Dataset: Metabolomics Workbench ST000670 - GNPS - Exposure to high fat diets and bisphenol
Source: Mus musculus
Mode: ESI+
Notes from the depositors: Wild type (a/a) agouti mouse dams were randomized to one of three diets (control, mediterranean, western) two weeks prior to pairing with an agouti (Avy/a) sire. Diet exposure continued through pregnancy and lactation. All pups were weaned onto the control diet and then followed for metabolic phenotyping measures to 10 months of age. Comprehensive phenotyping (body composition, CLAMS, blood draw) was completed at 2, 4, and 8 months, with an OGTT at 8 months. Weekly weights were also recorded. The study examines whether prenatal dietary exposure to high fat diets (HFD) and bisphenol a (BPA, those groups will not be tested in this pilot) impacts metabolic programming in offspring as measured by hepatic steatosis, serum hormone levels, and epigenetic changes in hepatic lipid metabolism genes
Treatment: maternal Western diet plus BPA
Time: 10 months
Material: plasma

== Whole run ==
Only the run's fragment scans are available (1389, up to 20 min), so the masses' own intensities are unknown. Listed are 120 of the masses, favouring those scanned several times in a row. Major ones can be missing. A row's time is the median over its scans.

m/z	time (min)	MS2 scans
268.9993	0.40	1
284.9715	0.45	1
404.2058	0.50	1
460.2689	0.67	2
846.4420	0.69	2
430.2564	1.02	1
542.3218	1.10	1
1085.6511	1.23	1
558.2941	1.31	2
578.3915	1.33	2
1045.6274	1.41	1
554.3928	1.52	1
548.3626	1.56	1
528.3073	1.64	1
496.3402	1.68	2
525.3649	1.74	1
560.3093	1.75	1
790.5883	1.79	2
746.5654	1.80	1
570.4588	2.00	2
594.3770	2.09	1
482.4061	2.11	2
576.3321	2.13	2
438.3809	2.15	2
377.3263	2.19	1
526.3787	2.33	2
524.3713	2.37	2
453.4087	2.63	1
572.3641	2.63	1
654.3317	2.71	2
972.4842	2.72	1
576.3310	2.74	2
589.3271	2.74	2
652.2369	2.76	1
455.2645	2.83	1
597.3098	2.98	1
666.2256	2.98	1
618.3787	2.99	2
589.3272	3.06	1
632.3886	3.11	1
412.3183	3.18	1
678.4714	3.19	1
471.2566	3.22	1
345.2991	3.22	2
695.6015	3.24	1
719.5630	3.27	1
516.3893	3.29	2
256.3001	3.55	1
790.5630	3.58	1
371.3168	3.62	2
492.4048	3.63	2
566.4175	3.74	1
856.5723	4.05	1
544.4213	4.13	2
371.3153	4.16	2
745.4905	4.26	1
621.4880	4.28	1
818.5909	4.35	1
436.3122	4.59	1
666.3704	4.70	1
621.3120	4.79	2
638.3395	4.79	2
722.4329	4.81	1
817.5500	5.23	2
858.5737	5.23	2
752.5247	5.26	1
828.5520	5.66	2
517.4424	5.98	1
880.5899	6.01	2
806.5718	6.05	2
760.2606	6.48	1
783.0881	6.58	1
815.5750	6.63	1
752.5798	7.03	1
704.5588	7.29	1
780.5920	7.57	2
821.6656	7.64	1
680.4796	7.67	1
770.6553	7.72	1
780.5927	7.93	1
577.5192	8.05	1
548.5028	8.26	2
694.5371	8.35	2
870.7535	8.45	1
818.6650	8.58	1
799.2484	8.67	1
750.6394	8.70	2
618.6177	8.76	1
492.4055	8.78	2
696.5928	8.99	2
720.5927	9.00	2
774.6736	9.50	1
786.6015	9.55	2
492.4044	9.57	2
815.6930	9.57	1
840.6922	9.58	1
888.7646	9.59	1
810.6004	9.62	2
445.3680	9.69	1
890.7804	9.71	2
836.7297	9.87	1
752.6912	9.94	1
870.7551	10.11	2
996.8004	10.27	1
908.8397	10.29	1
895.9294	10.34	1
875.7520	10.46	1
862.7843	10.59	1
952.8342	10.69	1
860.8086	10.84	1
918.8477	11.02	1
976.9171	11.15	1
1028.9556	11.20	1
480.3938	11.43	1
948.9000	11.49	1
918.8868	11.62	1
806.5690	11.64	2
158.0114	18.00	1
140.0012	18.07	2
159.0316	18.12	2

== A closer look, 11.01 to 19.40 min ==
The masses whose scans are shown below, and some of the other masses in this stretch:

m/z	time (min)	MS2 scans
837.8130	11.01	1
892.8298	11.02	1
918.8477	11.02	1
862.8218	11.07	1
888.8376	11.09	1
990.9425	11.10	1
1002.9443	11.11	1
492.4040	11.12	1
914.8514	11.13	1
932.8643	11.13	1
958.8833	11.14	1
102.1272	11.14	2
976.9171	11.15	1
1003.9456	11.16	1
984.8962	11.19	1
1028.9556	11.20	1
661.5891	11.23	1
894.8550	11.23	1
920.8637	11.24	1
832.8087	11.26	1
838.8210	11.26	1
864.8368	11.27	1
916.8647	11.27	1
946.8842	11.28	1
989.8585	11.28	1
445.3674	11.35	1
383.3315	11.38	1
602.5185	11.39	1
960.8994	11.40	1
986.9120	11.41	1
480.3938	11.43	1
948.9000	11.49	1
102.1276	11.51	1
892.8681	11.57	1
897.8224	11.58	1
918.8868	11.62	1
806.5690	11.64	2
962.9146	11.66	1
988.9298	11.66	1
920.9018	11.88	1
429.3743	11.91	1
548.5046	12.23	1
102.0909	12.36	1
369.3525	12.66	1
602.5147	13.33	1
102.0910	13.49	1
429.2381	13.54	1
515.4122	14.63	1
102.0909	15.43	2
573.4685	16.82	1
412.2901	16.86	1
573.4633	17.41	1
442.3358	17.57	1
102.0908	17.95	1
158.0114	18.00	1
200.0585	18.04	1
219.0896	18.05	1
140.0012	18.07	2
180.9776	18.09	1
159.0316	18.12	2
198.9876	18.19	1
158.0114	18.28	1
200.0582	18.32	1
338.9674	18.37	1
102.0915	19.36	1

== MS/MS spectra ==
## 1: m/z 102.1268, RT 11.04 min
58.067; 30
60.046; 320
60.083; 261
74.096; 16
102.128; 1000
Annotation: Ion formula probably C6H16N+.

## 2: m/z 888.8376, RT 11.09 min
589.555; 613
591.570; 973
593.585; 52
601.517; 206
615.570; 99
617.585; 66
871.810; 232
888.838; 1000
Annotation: Composition C57H110NO5+; not identified further.
Peak formulas, by exact mass: 888.838 precursor; 871.810 C57H107O5+ loss of NH3; 617.585 C41H77O3+; 615.570 C41H75O3+; 593.585 C39H77O3+; 591.570 C39H75O3+; 589.555 C39H73O3+

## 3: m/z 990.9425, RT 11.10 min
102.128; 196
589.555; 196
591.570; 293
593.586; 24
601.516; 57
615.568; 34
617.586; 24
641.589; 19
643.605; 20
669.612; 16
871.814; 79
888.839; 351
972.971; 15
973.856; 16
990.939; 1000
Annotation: Ion formula probably C63H124NO6+.
Peak formulas, by exact mass: 990.939 precursor; 888.839 C57H110NO5+; 617.586 C41H77O3+; 593.586 C39H77O3+; 591.570 C39H75O3+; 589.555 C39H73O3+; 102.128 C6H16N+

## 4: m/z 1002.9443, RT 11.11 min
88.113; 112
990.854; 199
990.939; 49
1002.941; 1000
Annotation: Ion formula probably C64H124NO6+.

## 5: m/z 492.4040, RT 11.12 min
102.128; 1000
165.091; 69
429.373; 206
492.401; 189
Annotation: Ion formula probably C30H54NO4+. This scan alone may not settle the call.
Peak formulas, by exact mass: 492.401 precursor; 429.373 C29H49O2+ loss of CH5NO2; 165.091 C10H13O2+

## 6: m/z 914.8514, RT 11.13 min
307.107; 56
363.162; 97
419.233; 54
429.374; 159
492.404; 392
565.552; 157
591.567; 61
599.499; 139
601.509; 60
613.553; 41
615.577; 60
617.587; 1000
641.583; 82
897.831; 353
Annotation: Ion formula probably C59H112NO5+.
Peak formulas, by exact mass: 897.831 C59H109O5+ loss of NH3; 641.583 C43H77O3+; 617.587 C41H77O3+; 613.553 C41H73O3+; 591.567 C39H75O3+; 565.552 C37H73O3+; 492.404 C30H54NO4+; 429.374 C29H49O2+

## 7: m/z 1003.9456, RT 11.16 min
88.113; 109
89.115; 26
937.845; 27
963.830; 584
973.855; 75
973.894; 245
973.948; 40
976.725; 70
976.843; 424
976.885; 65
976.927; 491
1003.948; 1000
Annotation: Ion formula probably C64H124NO6+. The selected precursor is its M+1 isotope peak.

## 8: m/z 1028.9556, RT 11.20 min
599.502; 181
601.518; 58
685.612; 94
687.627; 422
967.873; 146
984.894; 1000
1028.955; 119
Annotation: Ion formula probably C66H126NO6+.
Peak formulas, by exact mass: 1028.955 precursor; 984.894 C63H118NO6+ loss of C3H8; 687.627 C45H83O4+; 685.612 C45H81O4+; 601.518 C39H69O4+

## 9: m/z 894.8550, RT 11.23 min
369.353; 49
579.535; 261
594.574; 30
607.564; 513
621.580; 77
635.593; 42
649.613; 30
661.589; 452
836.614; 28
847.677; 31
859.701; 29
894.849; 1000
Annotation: Ion C56H112NO6+, likely [M+NH4]+ of C56H108O6; structure open. Likely class: Glycerolipids.
Peak formulas, by exact mass: 894.849 precursor; 649.613 C42H81O4+; 635.593 C41H79O4+; 621.580 C40H77O4+; 607.564 C39H75O4+; 579.535 C37H71O4+; 369.353 C27H45+

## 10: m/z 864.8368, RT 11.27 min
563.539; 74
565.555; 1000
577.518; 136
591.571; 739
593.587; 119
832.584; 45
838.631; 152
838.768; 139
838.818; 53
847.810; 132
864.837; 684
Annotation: Composition C55H110NO5+; not identified further. Likely class: Glycerolipids.
Peak formulas, by exact mass: 864.837 precursor; 847.810 C55H107O5+ loss of NH3; 838.818 C53H108NO5+ loss of C2H2; 593.587 C39H77O3+; 591.571 C39H75O3+; 565.555 C37H73O3+; 563.539 C37H71O3+

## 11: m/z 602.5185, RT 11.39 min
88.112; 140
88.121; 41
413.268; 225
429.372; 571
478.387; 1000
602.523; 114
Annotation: Ion formula probably C38H68NO4+. This scan alone may not settle the call.
Peak formulas, by exact mass: 478.387 C29H52NO4+; 429.372 C29H49O2+

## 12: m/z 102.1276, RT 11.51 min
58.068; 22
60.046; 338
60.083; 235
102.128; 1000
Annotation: Ion formula probably C6H16N+. Possibly formed in the source.

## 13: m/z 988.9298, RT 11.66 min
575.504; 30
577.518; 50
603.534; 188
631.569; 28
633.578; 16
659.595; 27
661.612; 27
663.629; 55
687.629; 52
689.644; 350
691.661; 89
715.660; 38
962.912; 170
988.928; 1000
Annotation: Composition C63H122NO6+; not identified further. Likely class: Glycerolipids.
Peak formulas, by exact mass: 988.928 precursor; 962.912 C61H120NO6+ loss of C2H2; 715.660 C47H87O4+; 691.661 C45H87O4+; 689.644 C45H85O4+; 687.629 C45H83O4+; 663.629 C43H83O4+; 661.612 C43H81O4+; 659.595 C43H79O4+; 633.578 C41H77O4+; 631.569 C41H75O4+; 603.534 C39H71O4+; 577.518 C37H69O4+; 575.504 C37H67O4+

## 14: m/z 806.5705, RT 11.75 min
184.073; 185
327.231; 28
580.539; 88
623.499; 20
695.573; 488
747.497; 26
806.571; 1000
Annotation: Ion formula probably C46H81NO8P+.

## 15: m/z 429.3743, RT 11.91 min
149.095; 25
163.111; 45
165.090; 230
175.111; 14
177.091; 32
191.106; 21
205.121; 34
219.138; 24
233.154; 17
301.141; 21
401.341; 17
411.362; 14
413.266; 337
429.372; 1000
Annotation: Ion formula probably C29H49O2+. This scan alone may not settle the call.

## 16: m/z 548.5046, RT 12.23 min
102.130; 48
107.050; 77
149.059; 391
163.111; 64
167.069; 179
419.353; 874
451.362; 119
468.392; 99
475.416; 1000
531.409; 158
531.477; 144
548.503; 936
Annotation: [M+NH4]+ of C35H62O3; probably Irganox 1076, CCCCCCCCCCCCCCCCCCOC(=O)CCc1cc(C(C)(C)C)c(O)c(C(C)(C)C)c1 or a near isomer.
Possible structures for C35H62O3 [M+NH4]+ (probability): Irganox 1076, CCCCCCCCCCCCCCCCCCOC(=O)CCc1cc(C(C)(C)C)c(O)c(C(C)(C)C)c1, p=38%; octadecyl 3-(2,3-ditert-butyl-4-hydroxyphenyl)propanoate, CCCCCCCCCCCCCCCCCCOC(=O)CCc1ccc(O)c(C(C)(C)C)c1C(C)(C)C, p=3%; none of these, p=59%
Peak formulas, by exact mass: 548.503 precursor; 531.477 C35H63O3+ loss of NH3; 475.416 C31H55O3+ loss of C4H11N; 419.353 C27H47O3+; 163.111 C11H15O+; 149.059 C9H9O2+; 107.050 C7H7O+

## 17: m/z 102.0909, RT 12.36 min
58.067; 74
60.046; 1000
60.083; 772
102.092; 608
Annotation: Ion formula probably C5H12NO+.

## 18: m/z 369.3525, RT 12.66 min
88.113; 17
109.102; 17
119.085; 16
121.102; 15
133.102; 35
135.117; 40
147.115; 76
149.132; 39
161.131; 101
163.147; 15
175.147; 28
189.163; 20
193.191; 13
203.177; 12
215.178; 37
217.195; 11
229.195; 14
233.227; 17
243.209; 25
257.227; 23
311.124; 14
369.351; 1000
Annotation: Composition C27H45+; not identified further. Likely class: Steroids and steroid derivatives.
Peak formulas, by exact mass: 369.351 precursor; 257.227 C19H29+; 243.209 C18H27+; 233.227 C17H29+; 229.195 C17H25+; 217.195 C16H25+; 189.163 C14H21+; 175.147 C13H19+; 163.147 C12H19+; 149.132 C11H17+; 135.117 C10H15+; 133.102 C10H13+; 121.102 C9H13+; 119.085 C9H11+; 109.102 C8H13+

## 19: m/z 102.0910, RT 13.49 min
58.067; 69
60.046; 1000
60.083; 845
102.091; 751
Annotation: Ion formula probably C5H12NO+.

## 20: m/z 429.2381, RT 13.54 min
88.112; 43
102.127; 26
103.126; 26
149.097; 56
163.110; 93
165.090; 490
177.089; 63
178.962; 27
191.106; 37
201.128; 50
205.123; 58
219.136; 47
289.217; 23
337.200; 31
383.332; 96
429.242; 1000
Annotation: By mass alone: 102.127 C6H16N+, 88.112 C5H14N+.

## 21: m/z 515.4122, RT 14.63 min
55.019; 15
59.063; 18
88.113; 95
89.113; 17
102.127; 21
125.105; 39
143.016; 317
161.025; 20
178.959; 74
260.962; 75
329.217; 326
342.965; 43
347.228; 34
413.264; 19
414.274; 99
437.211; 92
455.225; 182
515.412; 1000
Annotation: By mass alone: 102.127 C6H16N+, 88.113 C5H14N+.

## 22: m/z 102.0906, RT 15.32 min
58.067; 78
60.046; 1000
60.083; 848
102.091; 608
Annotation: Ion formula probably C5H12NO+.

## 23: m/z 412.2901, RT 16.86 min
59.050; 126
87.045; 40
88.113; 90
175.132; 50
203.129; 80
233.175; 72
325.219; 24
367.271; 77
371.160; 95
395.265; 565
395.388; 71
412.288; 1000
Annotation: Ion formula probably C19H42NO8+.
Possible structures for C19H38O8 [M+NH4]+ (probability): CC(O)COC(C)COC(C)COC(C)COC(C)COC(C)COC=O (in silico), p=12%; none of these, p=88%
Peak formulas, by exact mass: 412.288 precursor; 395.265 C19H39O8+ loss of NH3; 367.271 C18H39O7+ loss of CH3NO; 233.175 C12H25O4+; 203.129 C13H17NO+•; 175.132 C9H19O3+; 87.045 C4H7O2+

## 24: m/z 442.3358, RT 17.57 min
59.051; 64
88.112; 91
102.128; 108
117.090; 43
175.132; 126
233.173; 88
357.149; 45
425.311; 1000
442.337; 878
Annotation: [M+NH4]+ of C21H44O8; probably PPG (7), CC(O)COC(C)COC(C)COC(C)COC(C)COC(C)COC(C)CO or a near isomer. Likely class: Organooxygen compounds.
Possible structures for C21H44O8 [M+NH4]+ (probability): PPG (7), CC(O)COC(C)COC(C)COC(C)COC(C)COC(C)COC(C)CO, p=20%; CC(O)COCC(C)OCC(C)OCC(C)OCC(C)OCC(C)OCC(C)O, p=7%; OCCCOCCCOCCCOCCCOCCCOCCCOCCCO, p=6%; none of these, p=67%
Peak formulas, by exact mass: 442.337 precursor; 425.311 C21H45O8+ loss of NH3; 233.173 C12H25O4+; 175.132 C9H19O3+; 117.090 C6H13O2+

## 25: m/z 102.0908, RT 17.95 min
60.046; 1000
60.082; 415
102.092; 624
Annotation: Ion formula probably C5H12NO+.

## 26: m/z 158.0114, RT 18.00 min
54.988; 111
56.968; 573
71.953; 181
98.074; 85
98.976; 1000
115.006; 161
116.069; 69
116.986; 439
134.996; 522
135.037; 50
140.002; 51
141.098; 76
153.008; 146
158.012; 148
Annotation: Likely inorganic or metal-containing ion.

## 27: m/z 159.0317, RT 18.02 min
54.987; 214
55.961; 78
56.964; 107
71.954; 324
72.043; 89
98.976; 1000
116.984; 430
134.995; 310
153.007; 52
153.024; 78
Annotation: Likely inorganic or metal-containing ion.

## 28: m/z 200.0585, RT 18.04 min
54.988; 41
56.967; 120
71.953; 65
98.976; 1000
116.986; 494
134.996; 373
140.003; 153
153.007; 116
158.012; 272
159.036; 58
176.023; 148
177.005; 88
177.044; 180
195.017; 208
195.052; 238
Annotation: Probably not a sample metabolite as such: calcium adduct ion, CaC7H14NO3+.

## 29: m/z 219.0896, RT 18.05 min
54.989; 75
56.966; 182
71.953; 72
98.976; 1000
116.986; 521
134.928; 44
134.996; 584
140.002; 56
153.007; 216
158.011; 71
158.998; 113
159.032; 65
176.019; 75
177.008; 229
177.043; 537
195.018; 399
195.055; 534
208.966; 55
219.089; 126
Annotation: Likely metal adduct ion.

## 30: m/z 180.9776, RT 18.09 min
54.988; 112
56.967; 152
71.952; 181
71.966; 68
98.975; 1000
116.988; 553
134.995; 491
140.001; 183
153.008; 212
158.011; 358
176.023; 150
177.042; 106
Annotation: Probably not a sample metabolite as such: calcium adduct ion, CaC4H6O4Na+.

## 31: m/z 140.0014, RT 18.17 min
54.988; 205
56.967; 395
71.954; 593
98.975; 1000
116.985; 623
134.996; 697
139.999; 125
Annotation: Likely inorganic or metal-containing ion.

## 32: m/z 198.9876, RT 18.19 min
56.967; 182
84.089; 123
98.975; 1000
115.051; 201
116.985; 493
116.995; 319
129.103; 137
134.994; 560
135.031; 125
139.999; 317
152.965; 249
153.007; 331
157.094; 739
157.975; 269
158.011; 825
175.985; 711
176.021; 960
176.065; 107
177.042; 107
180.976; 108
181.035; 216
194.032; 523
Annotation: Precursor loses H2O to 180.976.

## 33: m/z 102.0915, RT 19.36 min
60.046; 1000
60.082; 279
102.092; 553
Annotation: Ion formula probably C5H12NO+.

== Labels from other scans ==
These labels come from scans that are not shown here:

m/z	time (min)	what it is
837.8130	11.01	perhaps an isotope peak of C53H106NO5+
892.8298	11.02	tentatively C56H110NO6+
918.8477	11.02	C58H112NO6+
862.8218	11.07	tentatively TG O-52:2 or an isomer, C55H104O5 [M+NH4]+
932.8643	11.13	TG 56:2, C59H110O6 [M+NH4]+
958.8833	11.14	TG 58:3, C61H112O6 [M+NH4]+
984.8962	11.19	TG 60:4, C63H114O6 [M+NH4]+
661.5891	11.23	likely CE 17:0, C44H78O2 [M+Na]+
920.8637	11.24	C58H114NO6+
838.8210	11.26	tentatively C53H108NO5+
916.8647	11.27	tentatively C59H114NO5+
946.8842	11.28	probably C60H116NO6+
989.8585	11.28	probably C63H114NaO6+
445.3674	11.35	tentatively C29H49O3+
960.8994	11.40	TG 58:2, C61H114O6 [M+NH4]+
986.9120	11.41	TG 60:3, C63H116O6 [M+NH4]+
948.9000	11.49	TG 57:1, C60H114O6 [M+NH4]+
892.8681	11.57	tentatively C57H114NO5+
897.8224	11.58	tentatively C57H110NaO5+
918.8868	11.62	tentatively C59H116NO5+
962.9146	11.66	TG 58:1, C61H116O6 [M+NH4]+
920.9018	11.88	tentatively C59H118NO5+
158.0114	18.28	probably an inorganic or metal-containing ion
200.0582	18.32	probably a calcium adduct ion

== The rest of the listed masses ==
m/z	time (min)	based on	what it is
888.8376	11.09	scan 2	C57H110NO5+
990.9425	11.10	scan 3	tentatively C63H124NO6+
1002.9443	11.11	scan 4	tentatively C64H124NO6+
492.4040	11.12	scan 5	tentatively C30H54NO4+
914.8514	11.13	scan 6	tentatively C59H112NO5+
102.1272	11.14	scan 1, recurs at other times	tentatively C6H16N+ (perhaps background, or a peak's tail)
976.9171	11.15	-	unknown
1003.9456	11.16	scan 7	perhaps an isotope peak of C64H124NO6+
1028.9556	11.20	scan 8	tentatively C66H126NO6+
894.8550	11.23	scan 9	probably C56H108O6 [M+NH4]+
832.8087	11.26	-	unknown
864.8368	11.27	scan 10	C55H110NO5+
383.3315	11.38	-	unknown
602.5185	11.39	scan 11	tentatively C38H68NO4+
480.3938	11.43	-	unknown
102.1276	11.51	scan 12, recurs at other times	tentatively C6H16N+ (perhaps background, or a peak's tail)
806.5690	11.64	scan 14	tentatively C46H81NO8P+
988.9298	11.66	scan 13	C63H122NO6+
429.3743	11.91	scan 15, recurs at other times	tentatively C29H49O2+ (perhaps background, or a peak's tail)
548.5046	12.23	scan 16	likely Irganox 1076 or an isomer, C35H62O3 [M+NH4]+, usually a lab contaminant
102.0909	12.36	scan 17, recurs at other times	tentatively C5H12NO+ (perhaps background, or a peak's tail)
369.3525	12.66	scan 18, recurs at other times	C27H45+ (perhaps background, or a peak's tail)
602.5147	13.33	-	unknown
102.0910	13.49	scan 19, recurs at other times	tentatively C5H12NO+ (perhaps background, or a peak's tail)
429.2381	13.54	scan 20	unknown
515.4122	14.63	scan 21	unknown
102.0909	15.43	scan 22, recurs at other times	tentatively C5H12NO+ (perhaps background, or a peak's tail)
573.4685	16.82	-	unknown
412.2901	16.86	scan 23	tentatively C19H42NO8+
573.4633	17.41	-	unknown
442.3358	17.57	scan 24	likely PPG (7) or an isomer, C21H44O8 [M+NH4]+, usually a lab contaminant
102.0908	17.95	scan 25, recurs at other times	tentatively C5H12NO+ (perhaps background, or a peak's tail)
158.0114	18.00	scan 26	probably an inorganic or metal-containing ion
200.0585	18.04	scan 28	probably a calcium adduct ion
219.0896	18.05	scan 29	probably a metal adduct ion
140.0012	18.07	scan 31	probably an inorganic or metal-containing ion
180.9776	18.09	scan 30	probably a calcium adduct ion
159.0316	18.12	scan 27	probably an inorganic or metal-containing ion
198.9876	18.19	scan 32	unknown
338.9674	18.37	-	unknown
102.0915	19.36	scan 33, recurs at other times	tentatively C5H12NO+ (perhaps background, or a peak's tail)